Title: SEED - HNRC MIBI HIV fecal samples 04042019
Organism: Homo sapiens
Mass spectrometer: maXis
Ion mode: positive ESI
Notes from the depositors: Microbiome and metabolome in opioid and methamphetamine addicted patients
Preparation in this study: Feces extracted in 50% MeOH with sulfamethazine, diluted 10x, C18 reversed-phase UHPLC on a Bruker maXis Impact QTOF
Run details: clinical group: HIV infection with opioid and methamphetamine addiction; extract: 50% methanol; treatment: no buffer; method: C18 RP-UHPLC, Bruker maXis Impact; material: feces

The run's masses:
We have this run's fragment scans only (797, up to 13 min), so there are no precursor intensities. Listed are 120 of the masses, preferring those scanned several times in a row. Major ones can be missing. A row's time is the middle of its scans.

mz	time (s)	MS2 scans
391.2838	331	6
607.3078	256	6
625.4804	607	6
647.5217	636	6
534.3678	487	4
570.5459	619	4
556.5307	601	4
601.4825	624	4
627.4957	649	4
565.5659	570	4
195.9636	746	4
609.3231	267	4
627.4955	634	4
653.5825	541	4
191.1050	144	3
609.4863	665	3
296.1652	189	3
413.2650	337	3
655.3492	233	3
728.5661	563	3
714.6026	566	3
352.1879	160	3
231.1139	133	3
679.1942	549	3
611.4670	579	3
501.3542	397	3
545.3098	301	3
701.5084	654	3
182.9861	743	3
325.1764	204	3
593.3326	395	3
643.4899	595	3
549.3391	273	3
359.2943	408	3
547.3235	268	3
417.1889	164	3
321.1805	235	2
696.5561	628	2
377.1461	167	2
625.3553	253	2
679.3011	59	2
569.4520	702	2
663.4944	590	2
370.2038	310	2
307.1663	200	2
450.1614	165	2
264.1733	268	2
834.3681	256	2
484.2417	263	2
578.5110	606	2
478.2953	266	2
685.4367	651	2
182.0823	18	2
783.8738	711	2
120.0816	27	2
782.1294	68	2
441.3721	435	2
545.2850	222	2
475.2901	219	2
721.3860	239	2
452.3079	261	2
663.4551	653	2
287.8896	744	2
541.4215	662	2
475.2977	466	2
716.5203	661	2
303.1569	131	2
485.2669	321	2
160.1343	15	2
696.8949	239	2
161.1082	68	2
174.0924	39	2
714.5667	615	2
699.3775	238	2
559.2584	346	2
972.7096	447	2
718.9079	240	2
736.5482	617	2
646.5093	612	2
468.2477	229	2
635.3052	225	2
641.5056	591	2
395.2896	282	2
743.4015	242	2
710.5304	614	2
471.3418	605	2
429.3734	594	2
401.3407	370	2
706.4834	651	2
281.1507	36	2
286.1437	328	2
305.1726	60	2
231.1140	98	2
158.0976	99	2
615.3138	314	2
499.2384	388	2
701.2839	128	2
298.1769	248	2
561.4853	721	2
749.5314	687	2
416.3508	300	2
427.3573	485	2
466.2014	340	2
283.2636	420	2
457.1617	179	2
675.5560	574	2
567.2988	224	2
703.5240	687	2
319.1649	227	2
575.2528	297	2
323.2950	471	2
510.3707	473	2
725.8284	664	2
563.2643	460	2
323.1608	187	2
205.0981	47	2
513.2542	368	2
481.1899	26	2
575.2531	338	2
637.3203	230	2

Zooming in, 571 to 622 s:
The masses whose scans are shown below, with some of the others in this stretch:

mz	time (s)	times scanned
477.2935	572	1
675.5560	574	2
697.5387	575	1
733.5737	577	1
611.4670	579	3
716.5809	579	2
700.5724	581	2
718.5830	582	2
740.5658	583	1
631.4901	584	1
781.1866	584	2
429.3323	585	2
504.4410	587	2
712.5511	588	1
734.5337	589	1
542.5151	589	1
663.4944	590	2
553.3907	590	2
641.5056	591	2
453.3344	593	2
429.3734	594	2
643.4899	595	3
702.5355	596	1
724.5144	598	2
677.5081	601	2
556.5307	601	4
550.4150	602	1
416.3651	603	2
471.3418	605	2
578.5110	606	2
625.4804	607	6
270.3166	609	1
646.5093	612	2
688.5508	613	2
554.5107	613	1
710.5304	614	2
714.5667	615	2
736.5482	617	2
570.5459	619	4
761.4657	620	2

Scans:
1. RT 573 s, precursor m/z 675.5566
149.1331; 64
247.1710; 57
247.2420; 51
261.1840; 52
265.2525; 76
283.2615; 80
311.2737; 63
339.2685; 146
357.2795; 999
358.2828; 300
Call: Ion formula C42H75O6+; adduct and structure open. Confidence 0.90.
Annotated peaks:
- 357.2795 = C24H37O2+
- 339.2685 = C24H35O+
- 311.2737 = C23H35+
- 283.2615 = C18H35O2+
- 265.2525 = C18H33O+
- 261.1840 = C17H25O2+
- 247.2420 = C18H31+
- 247.1710 = C16H23O2+
- 149.1331 = C11H17+

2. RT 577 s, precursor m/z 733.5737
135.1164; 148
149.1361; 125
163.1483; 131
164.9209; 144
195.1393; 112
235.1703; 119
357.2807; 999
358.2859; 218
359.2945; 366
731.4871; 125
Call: Ion formula probably C48H77O5+. Confidence 0.69.
Ranked candidates:
- 0.09 CCC=CCC=CCC=CCC=CCC=CCCCCCCCC(=O)OC1CCC2(C)C(CCC3C2CC(O)C2(C)C(C(C)CCC(=O)O)CCC32)C1 as [M+H]+
- 0.08 CC(CCC(=O)O)C1CCC2C3CCC4CC(OC(=O)CCC(C)C5CCC6C7CCC8CC(O)CCC8(C)C7CC(O)C56C)CCC4(C)C3CCC12C as [M+H-H2O]+
- 0.05 CC(CCC(=O)OC1CCC2(C)C(C1)CC(O)C1C2CCC2(C)C(C(C)CCC(=O)O)CCC12)C1CCC2C3C(O)CC4CCCCC4(C)C3CCC12C as [M+H-H2O]+
- 0.05 CC(CCC(=O)OC1CCC2(C)C(CCC3C2CC(O)C2(C)C(C(C)CCC(=O)O)CCC32)C1)C1CCC2C3CCC4CC(O)CCC4(C)C3CCC12C as [M+H-H2O]+
- 0.04 CC(CCC(=O)OC1CCC2(C)C(C1)CC(O)C1C2CCC2(C)C(C(C)CCC(=O)O)CCC12)C1CCC2C3CCC4CC(O)CCC4(C)C3CCC12C as [M+H-H2O]+ (in silico)
- 0.69 other
Annotated peaks:
- 359.2945 = C24H39O2+
- 357.2807 = C24H37O2+
- 235.1703 = C15H23O2+
- 195.1393 = C12H19O2+
- 163.1483 = C12H19+
- 135.1164 = C10H15+

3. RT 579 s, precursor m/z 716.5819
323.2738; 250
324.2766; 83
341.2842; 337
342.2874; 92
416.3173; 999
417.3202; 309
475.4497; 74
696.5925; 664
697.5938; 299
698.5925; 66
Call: Ion C44H78NO6+, likely [M+H]+ of C44H77NO6; structure open. Confidence 0.84.
Ranked candidates for C44H77NO6 [M+H]+:
- 0.17 CCCCCCC(O)CCCCCCCCCCC(=O)OC1CCC2(C)C(CCC3C2CCC2(C)C(C(C)CCC(=O)NCC(=O)O)CCC32)C1 (in silico)
- 0.83 other
Annotated peaks:
- 475.4497 = C32H59O2+
- 416.3173 = C26H42NO3+
- 341.2842 = C24H37O+
- 323.2738 = C24H35+

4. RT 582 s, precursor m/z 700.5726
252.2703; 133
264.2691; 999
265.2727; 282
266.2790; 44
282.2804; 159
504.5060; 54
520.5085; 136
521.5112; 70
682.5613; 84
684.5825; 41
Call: HexCer 18:1;O2/16:0, C40H77NO8, [M+H]+; hexosylceramide by its class-specific fragments.
Annotated peaks:
- 682.5613 = C40H76NO7+ (H2O lost)
- 521.5112 = C38H65+
- 520.5085 = C34H66NO2+
- 282.2804 = C18H36NO+
- 264.2691 = C18H34N+
- 252.2703 = C17H34N+

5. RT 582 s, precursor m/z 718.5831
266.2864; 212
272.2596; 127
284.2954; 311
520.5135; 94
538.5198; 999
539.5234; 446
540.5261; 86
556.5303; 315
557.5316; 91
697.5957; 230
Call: Probably HexCer 34:0;O3, C40H79NO9, as [M+H]+. Confidence 0.74.
Annotated peaks:
- 556.5303 = C34H70NO4+
- 538.5198 = C34H68NO3+
- 520.5135 = C34H66NO2+
- 284.2954 = C18H38NO+
- 272.2596 = C16H34NO2+
- 266.2864 = C18H36N+

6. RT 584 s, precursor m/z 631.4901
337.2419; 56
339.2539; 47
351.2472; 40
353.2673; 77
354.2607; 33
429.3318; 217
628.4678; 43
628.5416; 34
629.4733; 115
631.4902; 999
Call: Candidate ion formulas, none certain: C34H67N2O8+ 0.08. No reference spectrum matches.

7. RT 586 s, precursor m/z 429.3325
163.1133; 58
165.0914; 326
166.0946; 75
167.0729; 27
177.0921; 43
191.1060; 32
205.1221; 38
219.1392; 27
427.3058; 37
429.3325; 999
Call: Candidate ion formulas, none certain: C23H45N2O5+ 0.29. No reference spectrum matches.

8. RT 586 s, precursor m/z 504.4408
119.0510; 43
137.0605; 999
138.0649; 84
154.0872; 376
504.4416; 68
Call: Ion formula C32H58NO3+; adduct and structure open. Confidence 1.00.
Annotated peaks:
- 504.4416 = C32H58NO3+ (precursor)
- 154.0872 = C8H12NO2+
- 137.0605 = C8H9O2+
- 119.0510 = C8H7O+

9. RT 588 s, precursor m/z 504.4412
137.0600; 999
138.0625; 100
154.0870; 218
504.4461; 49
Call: Ion formula C32H58NO3+; adduct and structure open. Confidence 1.00. Likely class: Phenols.
Annotated peaks:
- 504.4461 = C32H58NO3+ (precursor)
- 154.0870 = C8H12NO2+
- 137.0600 = C8H9O2+

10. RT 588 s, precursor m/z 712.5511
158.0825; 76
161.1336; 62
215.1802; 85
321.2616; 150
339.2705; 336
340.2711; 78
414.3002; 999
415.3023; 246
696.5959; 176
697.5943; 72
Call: Ion C44H74NO6+, likely [M+H]+ of C44H73NO6; structure open. Confidence 0.92.
Ranked candidates for C44H73NO6 [M+H]+:
- 0.48 CCCCCC=CCC=CCCCCCCCC(=O)OC1CCC2(C)C(CCC3C2CC(O)C2(C)C(C(C)CCC(=O)NCC(=O)O)CCC32)C1
- 0.52 other
Annotated peaks:
- 414.3002 = C26H40NO3+
- 339.2705 = C24H35O+
- 215.1802 = C16H23+
- 161.1336 = C12H17+
- 158.0825 = C7H12NO3+

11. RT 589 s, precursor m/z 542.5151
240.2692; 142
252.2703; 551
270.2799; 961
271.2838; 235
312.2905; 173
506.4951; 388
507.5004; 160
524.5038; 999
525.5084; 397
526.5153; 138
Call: Ion C33H68NO4+, likely [M+H]+ of C33H67NO4; structure open. Confidence 0.98. Likely class: Sphingolipids.
Annotated peaks:
- 524.5038 = C33H66NO3+ (H2O lost)
- 506.4951 = C33H64NO2+ (2 H2O lost)
- 312.2905 = C19H38NO2+
- 270.2799 = C17H36NO+
- 252.2703 = C17H34N+
- 240.2692 = C16H34N+

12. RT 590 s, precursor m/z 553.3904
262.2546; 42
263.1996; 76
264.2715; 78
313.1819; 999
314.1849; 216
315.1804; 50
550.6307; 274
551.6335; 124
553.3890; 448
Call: Ion formula probably C30H58NaO5S+. Confidence 0.71.
Ranked candidates for C30H58O5S [M+Na]+:
- 0.37 Didodecyl 3,3'-sulphinylbispropionate, CCCCCCCCCCCCOC(=O)CC[S+]([O-])CCC(=O)OCCCCCCCCCCCC
- 0.63 other

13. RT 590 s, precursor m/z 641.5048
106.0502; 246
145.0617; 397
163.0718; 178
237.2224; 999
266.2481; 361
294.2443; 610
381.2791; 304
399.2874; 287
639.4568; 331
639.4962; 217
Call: Ion C36H69N2O7+, likely [M+H]+ of C36H68N2O7; structure open. This scan alone may not settle the call. Confidence 0.74.
Ranked candidates for C36H68N2O7 [M+H]+:
- 0.15 Topostin D (D640), CCCCCCCCCCCCCC(CC(=O)NCC(=O)NC(CO)C(=O)O)OC(=O)CCCCCCCCCCCC(C)C
- 0.14 CC(C)CCCCCCCCCCCC(=O)OC(CCCCCCCCCCC(C)C)CC(=O)NCC(=O)NC(CO)C(=O)O
- 0.09 NAGlySer 15:0/16:0, CCCCCCCCCCCCCCC(=O)OC(CCCCCCCC)CCCCCCC(=O)NCC(=O)NC(CO)C(=O)O
- 0.62 other
Annotated peaks:
- 399.2874 = C21H39N2O5+
- 381.2791 = C21H37N2O4+
- 294.2443 = C18H32NO2+
- 266.2481 = C17H32NO+
- 237.2224 = C16H29O+
- 163.0718 = C5H11N2O4+
- 145.0617 = C5H9N2O3+
- 106.0502 = C3H8NO3+

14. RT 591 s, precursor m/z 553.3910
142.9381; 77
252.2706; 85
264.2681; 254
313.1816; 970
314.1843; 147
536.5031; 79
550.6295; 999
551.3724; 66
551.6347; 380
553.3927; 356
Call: Ion formula probably C30H58NaO5S+. This scan alone may not settle the call. Some main peaks are unassigned, so the spectrum may be mixed.

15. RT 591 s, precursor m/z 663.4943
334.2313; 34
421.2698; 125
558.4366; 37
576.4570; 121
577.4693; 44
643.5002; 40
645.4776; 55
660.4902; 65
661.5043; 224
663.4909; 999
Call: Ion formula C36H68N2NaO7+; adduct and structure open. This scan alone may not settle the call.

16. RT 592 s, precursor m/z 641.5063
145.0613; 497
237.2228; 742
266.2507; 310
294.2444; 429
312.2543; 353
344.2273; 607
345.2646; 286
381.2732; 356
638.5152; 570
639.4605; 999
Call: Ion formula probably C36H69N2O7+. This scan alone may not settle the call. Confidence 0.73.
Ranked candidates for C36H68N2O7 [M+H]+:
- 0.13 Topostin D (D640), CCCCCCCCCCCCCC(CC(=O)NCC(=O)NC(CO)C(=O)O)OC(=O)CCCCCCCCCCCC(C)C
- 0.13 CC(C)CCCCCCCCCCCC(=O)OC(CCCCCCCCCCC(C)C)CC(=O)NCC(=O)NC(CO)C(=O)O
- 0.08 NAGlySer 15:0/16:0, CCCCCCCCCCCCCCC(=O)OC(CCCCCCCC)CCCCCCC(=O)NCC(=O)NC(CO)C(=O)O
- 0.66 other
Annotated peaks:
- 345.2646 = C19H37O5+
- 312.2543 = C18H34NO3+
- 294.2444 = C18H32NO2+
- 266.2507 = C17H32NO+
- 237.2228 = C16H29O+
- 145.0613 = C5H9N2O3+

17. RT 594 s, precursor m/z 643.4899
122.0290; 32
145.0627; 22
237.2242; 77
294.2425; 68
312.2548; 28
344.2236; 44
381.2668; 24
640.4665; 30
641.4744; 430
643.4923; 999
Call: Candidate ion formulas, none certain: C35H67N2O8+ 0.15. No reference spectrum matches.

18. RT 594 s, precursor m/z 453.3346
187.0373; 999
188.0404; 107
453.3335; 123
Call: Ion formula probably C28H46NaO3+. Confidence 0.58.
Ranked candidates for C28H46O3 [M+Na]+:
- 0.11 Cc1c(O)cc2c(c1C=O)OC(C)(CCCC(C)CCCC(C)CCCC(C)C)CC2
- 0.10 Cc1cc(O)c(C=O)c2c1OC(C)(CCCC(C)CCCC(C)CCCC(C)C)CC2
- 0.06 CC(=O)c1c(O)ccc2c1OC(C)(CCCC(C)CCCC(C)CCCC(C)C)CC2
- 0.04 CC(=O)c1cc2c(cc1O)OC(C)(CCCC(C)CCCC(C)CCCC(C)C)CC2
- 0.69 other

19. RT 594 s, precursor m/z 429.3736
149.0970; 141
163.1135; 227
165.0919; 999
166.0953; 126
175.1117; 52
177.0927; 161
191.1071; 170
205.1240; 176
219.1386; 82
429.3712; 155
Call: Ion formula C29H49O2+; adduct and structure open. Confidence 0.99.
Ranked candidates:
- 0.12 Cc1c(C)c2c(c(C)c1O)C=CC(C)(CCCC(C)CCCC(C)CCCC(C)C)O2 as [M+H]+
- 0.09 Tocopherylquinone, CC1=C(C)C(=O)C(CCC(C)(O)CCCC(C)CCCC(C)CCCC(C)C)=C(C)C1=O as [M+H-H2O]+
- 0.04 Cc1c(C)c2c(c(C)c1O)CCC(C)(CCCC(C)CCCC(C)CCCC(C)(C)O)O2 as [M+H-H2O]+
- 0.03 13-hydroxy-alpha-tocopherol, Cc1c(C)c2c(c(C)c1O)CCC(C)(CCCC(C)CCCC(C)CCCC(C)CO)O2 as [M+H-H2O]+
- 0.72 other
Annotated peaks:
- 429.3712 = C29H49O2+ (precursor)
- 219.1386 = C14H19O2+
- 205.1240 = C13H17O2+
- 191.1071 = C12H15O2+
- 177.0927 = C11H13O2+
- 175.1117 = C12H15O+
- 165.0919 = C10H13O2+
- 163.1135 = C11H15O+
- 149.0970 = C10H13O+

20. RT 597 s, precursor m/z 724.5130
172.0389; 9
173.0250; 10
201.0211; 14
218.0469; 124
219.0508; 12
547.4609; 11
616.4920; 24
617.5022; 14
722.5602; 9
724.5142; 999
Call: Candidate ion formulas, none certain: C37H75NO10P+ 0.12. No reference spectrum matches.

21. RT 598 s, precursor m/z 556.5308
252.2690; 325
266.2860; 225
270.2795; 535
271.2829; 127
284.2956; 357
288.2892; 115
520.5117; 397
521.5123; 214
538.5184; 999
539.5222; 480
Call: Ion C34H70NO4+, likely [M+H]+ of C34H69NO4; structure open. Confidence 0.98.
Annotated peaks:
- 538.5184 = C34H68NO3+ (H2O lost)
- 520.5117 = C34H66NO2+ (2 H2O lost)
- 288.2892 = C17H38NO2+
- 284.2956 = C18H38NO+
- 270.2795 = C17H36NO+
- 266.2860 = C18H36N+
- 252.2690 = C17H34N+

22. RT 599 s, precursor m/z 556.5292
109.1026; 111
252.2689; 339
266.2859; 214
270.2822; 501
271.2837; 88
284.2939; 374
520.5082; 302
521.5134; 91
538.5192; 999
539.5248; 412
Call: Ion C34H70NO4+, likely [M+H]+ of C34H69NO4; structure open. Confidence 0.97.
Annotated peaks:
- 538.5192 = C34H68NO3+ (H2O lost)
- 520.5082 = C34H66NO2+ (2 H2O lost)
- 284.2939 = C18H38NO+
- 270.2822 = C17H36NO+
- 266.2859 = C18H36N+
- 252.2689 = C17H34N+
- 109.1026 = C8H13+

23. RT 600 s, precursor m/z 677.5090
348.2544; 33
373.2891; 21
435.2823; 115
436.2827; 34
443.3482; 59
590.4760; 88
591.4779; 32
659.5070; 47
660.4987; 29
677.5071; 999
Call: Ion C37H70N2NaO7+, likely [M+Na]+ of C37H70N2O7; structure open. Confidence 0.96.
Ranked candidates for C37H70N2O7 [M+Na]+:
- 0.48 CC(C)CCCCCCCCCCCC(=O)OC(CCCCCCCCCCCC(C)C)CC(=O)NCC(=O)NC(CO)C(=O)O
- 0.07 NAGlySer 15:0/17:0, CCCCCCCCCCCCCCC(=O)OC(CCCCCCCC)CCCCCCCC(=O)NCC(=O)NC(CO)C(=O)O
- 0.05 CCCC(C)CCCCCCCCCC(CC(=O)NCC(=O)NC(CO)C(=O)O)OC(=O)CCCCCCCCCCCC(C)C
- 0.40 other
Annotated peaks:
- 677.5071 = C37H70N2NaO7+ (precursor)
- 435.2823 = C22H40N2NaO5+

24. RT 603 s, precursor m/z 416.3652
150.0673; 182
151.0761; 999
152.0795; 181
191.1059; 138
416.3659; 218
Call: Candidate ion formulas, none certain: C26H46N3O+ 0.14. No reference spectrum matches.

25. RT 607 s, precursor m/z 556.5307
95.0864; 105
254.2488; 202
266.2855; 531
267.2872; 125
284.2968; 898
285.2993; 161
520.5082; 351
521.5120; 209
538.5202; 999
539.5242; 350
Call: Probably Cer 34:0;O3, C34H69NO4, as [M+H]+. Confidence 0.87.
Annotated peaks:
- 538.5202 = C34H68NO3+ (H2O lost)
- 520.5082 = C34H66NO2+ (2 H2O lost)
- 284.2968 = C18H38NO+
- 266.2855 = C18H36N+
- 254.2488 = C16H32NO+
- 95.0864 = C7H11+

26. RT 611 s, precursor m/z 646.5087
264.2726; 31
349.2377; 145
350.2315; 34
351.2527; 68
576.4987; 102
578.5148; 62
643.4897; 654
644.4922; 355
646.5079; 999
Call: Candidate ion formulas, none certain: C39H68NO6+ 0.16. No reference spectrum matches.

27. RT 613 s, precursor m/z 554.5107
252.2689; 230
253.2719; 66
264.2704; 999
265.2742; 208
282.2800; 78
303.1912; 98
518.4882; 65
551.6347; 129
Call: Ion C34H68NO4+, likely [M+H]+ of C34H67NO4; structure open. Confidence 0.98.
Annotated peaks:
- 282.2800 = C18H36NO+
- 264.2704 = C18H34N+
- 252.2689 = C17H34N+

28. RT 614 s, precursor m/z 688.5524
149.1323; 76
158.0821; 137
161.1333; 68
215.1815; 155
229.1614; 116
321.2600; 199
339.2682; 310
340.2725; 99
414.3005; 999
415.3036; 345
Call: Tentatively CCCCCCCCCCCCCCCC(=O)OC1CCC2(C)C(CCC3C2CC(O)C2(C)C(C(C)CCC(=O)NCC(=O)O)CCC32)C1 or a related isomer (C42H73NO6, [M+H]+). Confidence 0.59. Likely class: Steroids and steroid derivatives.
Annotated peaks:
- 414.3005 = C26H40NO3+
- 339.2682 = C24H35O+
- 321.2600 = C24H33+
- 229.1614 = C16H21O+
- 215.1815 = C16H23+
- 161.1333 = C12H17+
- 158.0821 = C7H12NO3+
- 149.1323 = C11H17+

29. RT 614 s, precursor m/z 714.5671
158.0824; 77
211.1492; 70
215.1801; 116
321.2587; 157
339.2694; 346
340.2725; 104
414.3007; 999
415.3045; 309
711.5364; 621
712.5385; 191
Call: Ion C44H76NO6+, likely [M+H]+ of C44H75NO6; structure open. Confidence 0.92.
Ranked candidates for C44H75NO6 [M+H]+:
- 0.14 CCCCCCCCC=CCCCCCCCC(=O)OC1CCC2(C)C(CCC3C2CC(O)C2(C)C(C(C)CCC(=O)NCC(=O)O)CCC32)C1 (in silico)
- 0.86 other
Annotated peaks:
- 414.3007 = C26H40NO3+
- 339.2694 = C24H35O+
- 321.2587 = C24H33+
- 215.1801 = C16H23+
- 211.1492 = C16H19+
- 158.0824 = C7H12NO3+

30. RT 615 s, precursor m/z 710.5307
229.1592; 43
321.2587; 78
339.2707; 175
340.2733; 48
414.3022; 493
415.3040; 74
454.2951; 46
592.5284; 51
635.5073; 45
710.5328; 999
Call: Comes out with scan 28, and together they fit one molecule, C42H73NO6, as [M+H]+ there and [M+Na]+ here. That would make the ion C42H73NNaO6+.
Annotated peaks:
- 710.5328 = C42H73NNaO6+ (precursor)
- 454.2951 = C26H41NNaO4+

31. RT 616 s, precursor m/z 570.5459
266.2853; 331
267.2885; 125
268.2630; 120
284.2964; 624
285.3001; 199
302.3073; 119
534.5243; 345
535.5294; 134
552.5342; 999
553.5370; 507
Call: A weak lead: Cer 35:0;O3, C35H71NO4, [M+H]+. Confidence 0.52.
Annotated peaks:
- 552.5342 = C35H70NO3+ (H2O lost)
- 534.5243 = C35H68NO2+ (2 H2O lost)
- 302.3073 = C18H40NO2+
- 284.2964 = C18H38NO+
- 268.2630 = C17H34NO+
- 266.2853 = C18H36N+

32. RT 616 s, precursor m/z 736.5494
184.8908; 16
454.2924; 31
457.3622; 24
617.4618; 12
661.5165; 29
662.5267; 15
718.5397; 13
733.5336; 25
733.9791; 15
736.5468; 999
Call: Comes out with scan 29, and together they fit one molecule, C44H75NO6, as [M+H]+ there and [M+Na]+ here. So this ion is probably C44H75NNaO6+.
Ranked candidates for C44H75NO6 [M+Na]+:
- 0.06 CCCCCCCCC=CCCCCCCCC(=O)OC1CCC2(C)C(CCC3C2CC(O)C2(C)C(C(C)CCC(=O)NCC(=O)O)CCC32)C1 (in silico)
- 0.04 CCCCCCCCC=CCCCCCCCC(=O)OC1CCC2(C)C(C1)CC(O)C1C2CCC2(C)C(C(C)CCC(=O)NCC(=O)O)CCC12 (in silico)
- 0.90 other
Annotated peaks:
- 736.5468 = C44H75NNaO6+ (precursor)
- 718.5397 = C44H73NNaO5+ (H2O lost)
- 661.5165 = C42H70NaO4+ (C2H5NO2 lost)
- 457.3622 = C28H50NaO3+

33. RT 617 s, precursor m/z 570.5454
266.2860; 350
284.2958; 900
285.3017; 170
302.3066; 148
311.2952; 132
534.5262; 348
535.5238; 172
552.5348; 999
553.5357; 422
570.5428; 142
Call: A weak lead: Cer 35:0;O3, C35H71NO4, [M+H]+. Confidence 0.50.
Annotated peaks:
- 570.5428 = C35H72NO4+ (precursor)
- 552.5348 = C35H70NO3+ (H2O lost)
- 534.5262 = C35H68NO2+ (2 H2O lost)
- 311.2952 = C20H39O2+
- 302.3066 = C18H40NO2+
- 284.2958 = C18H38NO+
- 266.2860 = C18H36N+

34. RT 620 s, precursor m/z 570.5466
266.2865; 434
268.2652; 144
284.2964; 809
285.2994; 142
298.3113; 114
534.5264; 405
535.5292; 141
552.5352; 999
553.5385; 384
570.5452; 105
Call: A weak lead: Cer 35:0;O3, C35H71NO4, [M+H]+. Confidence 0.52.
Annotated peaks:
- 570.5452 = C35H72NO4+ (precursor)
- 552.5352 = C35H70NO3+ (H2O lost)
- 534.5264 = C35H68NO2+ (2 H2O lost)
- 298.3113 = C19H40NO+
- 284.2964 = C18H38NO+
- 268.2652 = C17H34NO+
- 266.2865 = C18H36N+

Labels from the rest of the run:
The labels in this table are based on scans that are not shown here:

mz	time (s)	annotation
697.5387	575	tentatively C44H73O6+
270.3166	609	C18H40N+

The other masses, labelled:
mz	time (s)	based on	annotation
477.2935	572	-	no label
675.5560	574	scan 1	C42H75O6+
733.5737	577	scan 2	tentatively C48H77O5+
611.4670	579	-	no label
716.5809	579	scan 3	probably C44H77NO6 [M+H]+
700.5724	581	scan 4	HexCer 18:1;O2/16:0, C40H77NO8 [M+H]+
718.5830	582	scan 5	likely HexCer 34:0;O3, C40H79NO9 [M+H]+
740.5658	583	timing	probably [M+Na]+ of the molecule that gives 718.5830 (likely HexCer 34:0;O3)
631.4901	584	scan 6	no label
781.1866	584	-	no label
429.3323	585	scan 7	no label
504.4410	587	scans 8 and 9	C32H58NO3+
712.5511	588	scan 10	probably C44H73NO6 [M+H]+
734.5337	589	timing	probably [M+Na]+ of the molecule that gives 712.5511 (C44H73NO6)
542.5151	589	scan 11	probably C33H67NO4 [M+H]+
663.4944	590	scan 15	probably C36H68N2NaO7+
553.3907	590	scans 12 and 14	tentatively C30H58NaO5S+
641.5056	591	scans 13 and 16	probably C36H68N2O7 [M+H]+
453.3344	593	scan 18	tentatively C28H46NaO3+
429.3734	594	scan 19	C29H49O2+
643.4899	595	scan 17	no label
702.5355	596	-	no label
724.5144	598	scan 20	no label
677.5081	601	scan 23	probably C37H70N2O7 [M+Na]+
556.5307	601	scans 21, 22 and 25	likely Cer 34:0;O3, C34H69NO4 [M+H]+
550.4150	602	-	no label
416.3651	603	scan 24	no label
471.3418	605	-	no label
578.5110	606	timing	probably [M+Na]+ of the molecule that gives 556.5307 (likely Cer 34:0;O3)
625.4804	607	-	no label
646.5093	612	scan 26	no label
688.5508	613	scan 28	tentatively CCCCCCCCCCCCCCCC(=O)OC1CCC2(C)C(CCC3C2CC(O)C2(C)C(C(C)CCC(=O)NCC(=O)O)CCC32)C1 or an isomer, C42H73NO6 [M+H]+
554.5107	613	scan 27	probably C34H67NO4 [M+H]+
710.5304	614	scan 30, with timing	probably [M+Na]+ of the molecule that gives 688.5508 (C42H73NO6)
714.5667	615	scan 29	probably C44H75NO6 [M+H]+
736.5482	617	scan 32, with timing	probably [M+Na]+ of the molecule that gives 714.5667 (C44H75NO6)
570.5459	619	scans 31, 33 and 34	tentatively Cer 35:0;O3, C35H71NO4 [M+H]+
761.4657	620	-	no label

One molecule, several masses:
- At 582 s, 2 masses probably come from one molecule, likely HexCer 34:0;O3 (C40H79NO9): 718.5830 [M+H]+ and 740.5658 [M+Na]+.
- At 588 s, 2 masses probably come from one molecule, C44H73NO6: 712.5511 [M+H]+ and 734.5337 [M+Na]+.
- At 601 s, 2 masses probably come from one molecule, likely Cer 34:0;O3 (C34H69NO4): 556.5307 [M+H]+ and 578.5110 [M+Na]+.
- At 613 s, 2 masses probably come from one molecule, tentatively CCCCCCCCCCCCCCCC(=O)OC1CCC2(C)C(CCC3C2CC(O)C2(C)C(C(C)CCC(=O)NCC(=O)O)CCC32)C1 or an isomer (C42H73NO6): 688.5508 [M+H]+ and 710.5304 [M+Na]+.
- At 615 s, 2 masses probably come from one molecule, C44H75NO6: 714.5667 [M+H]+ and 736.5482 [M+Na]+.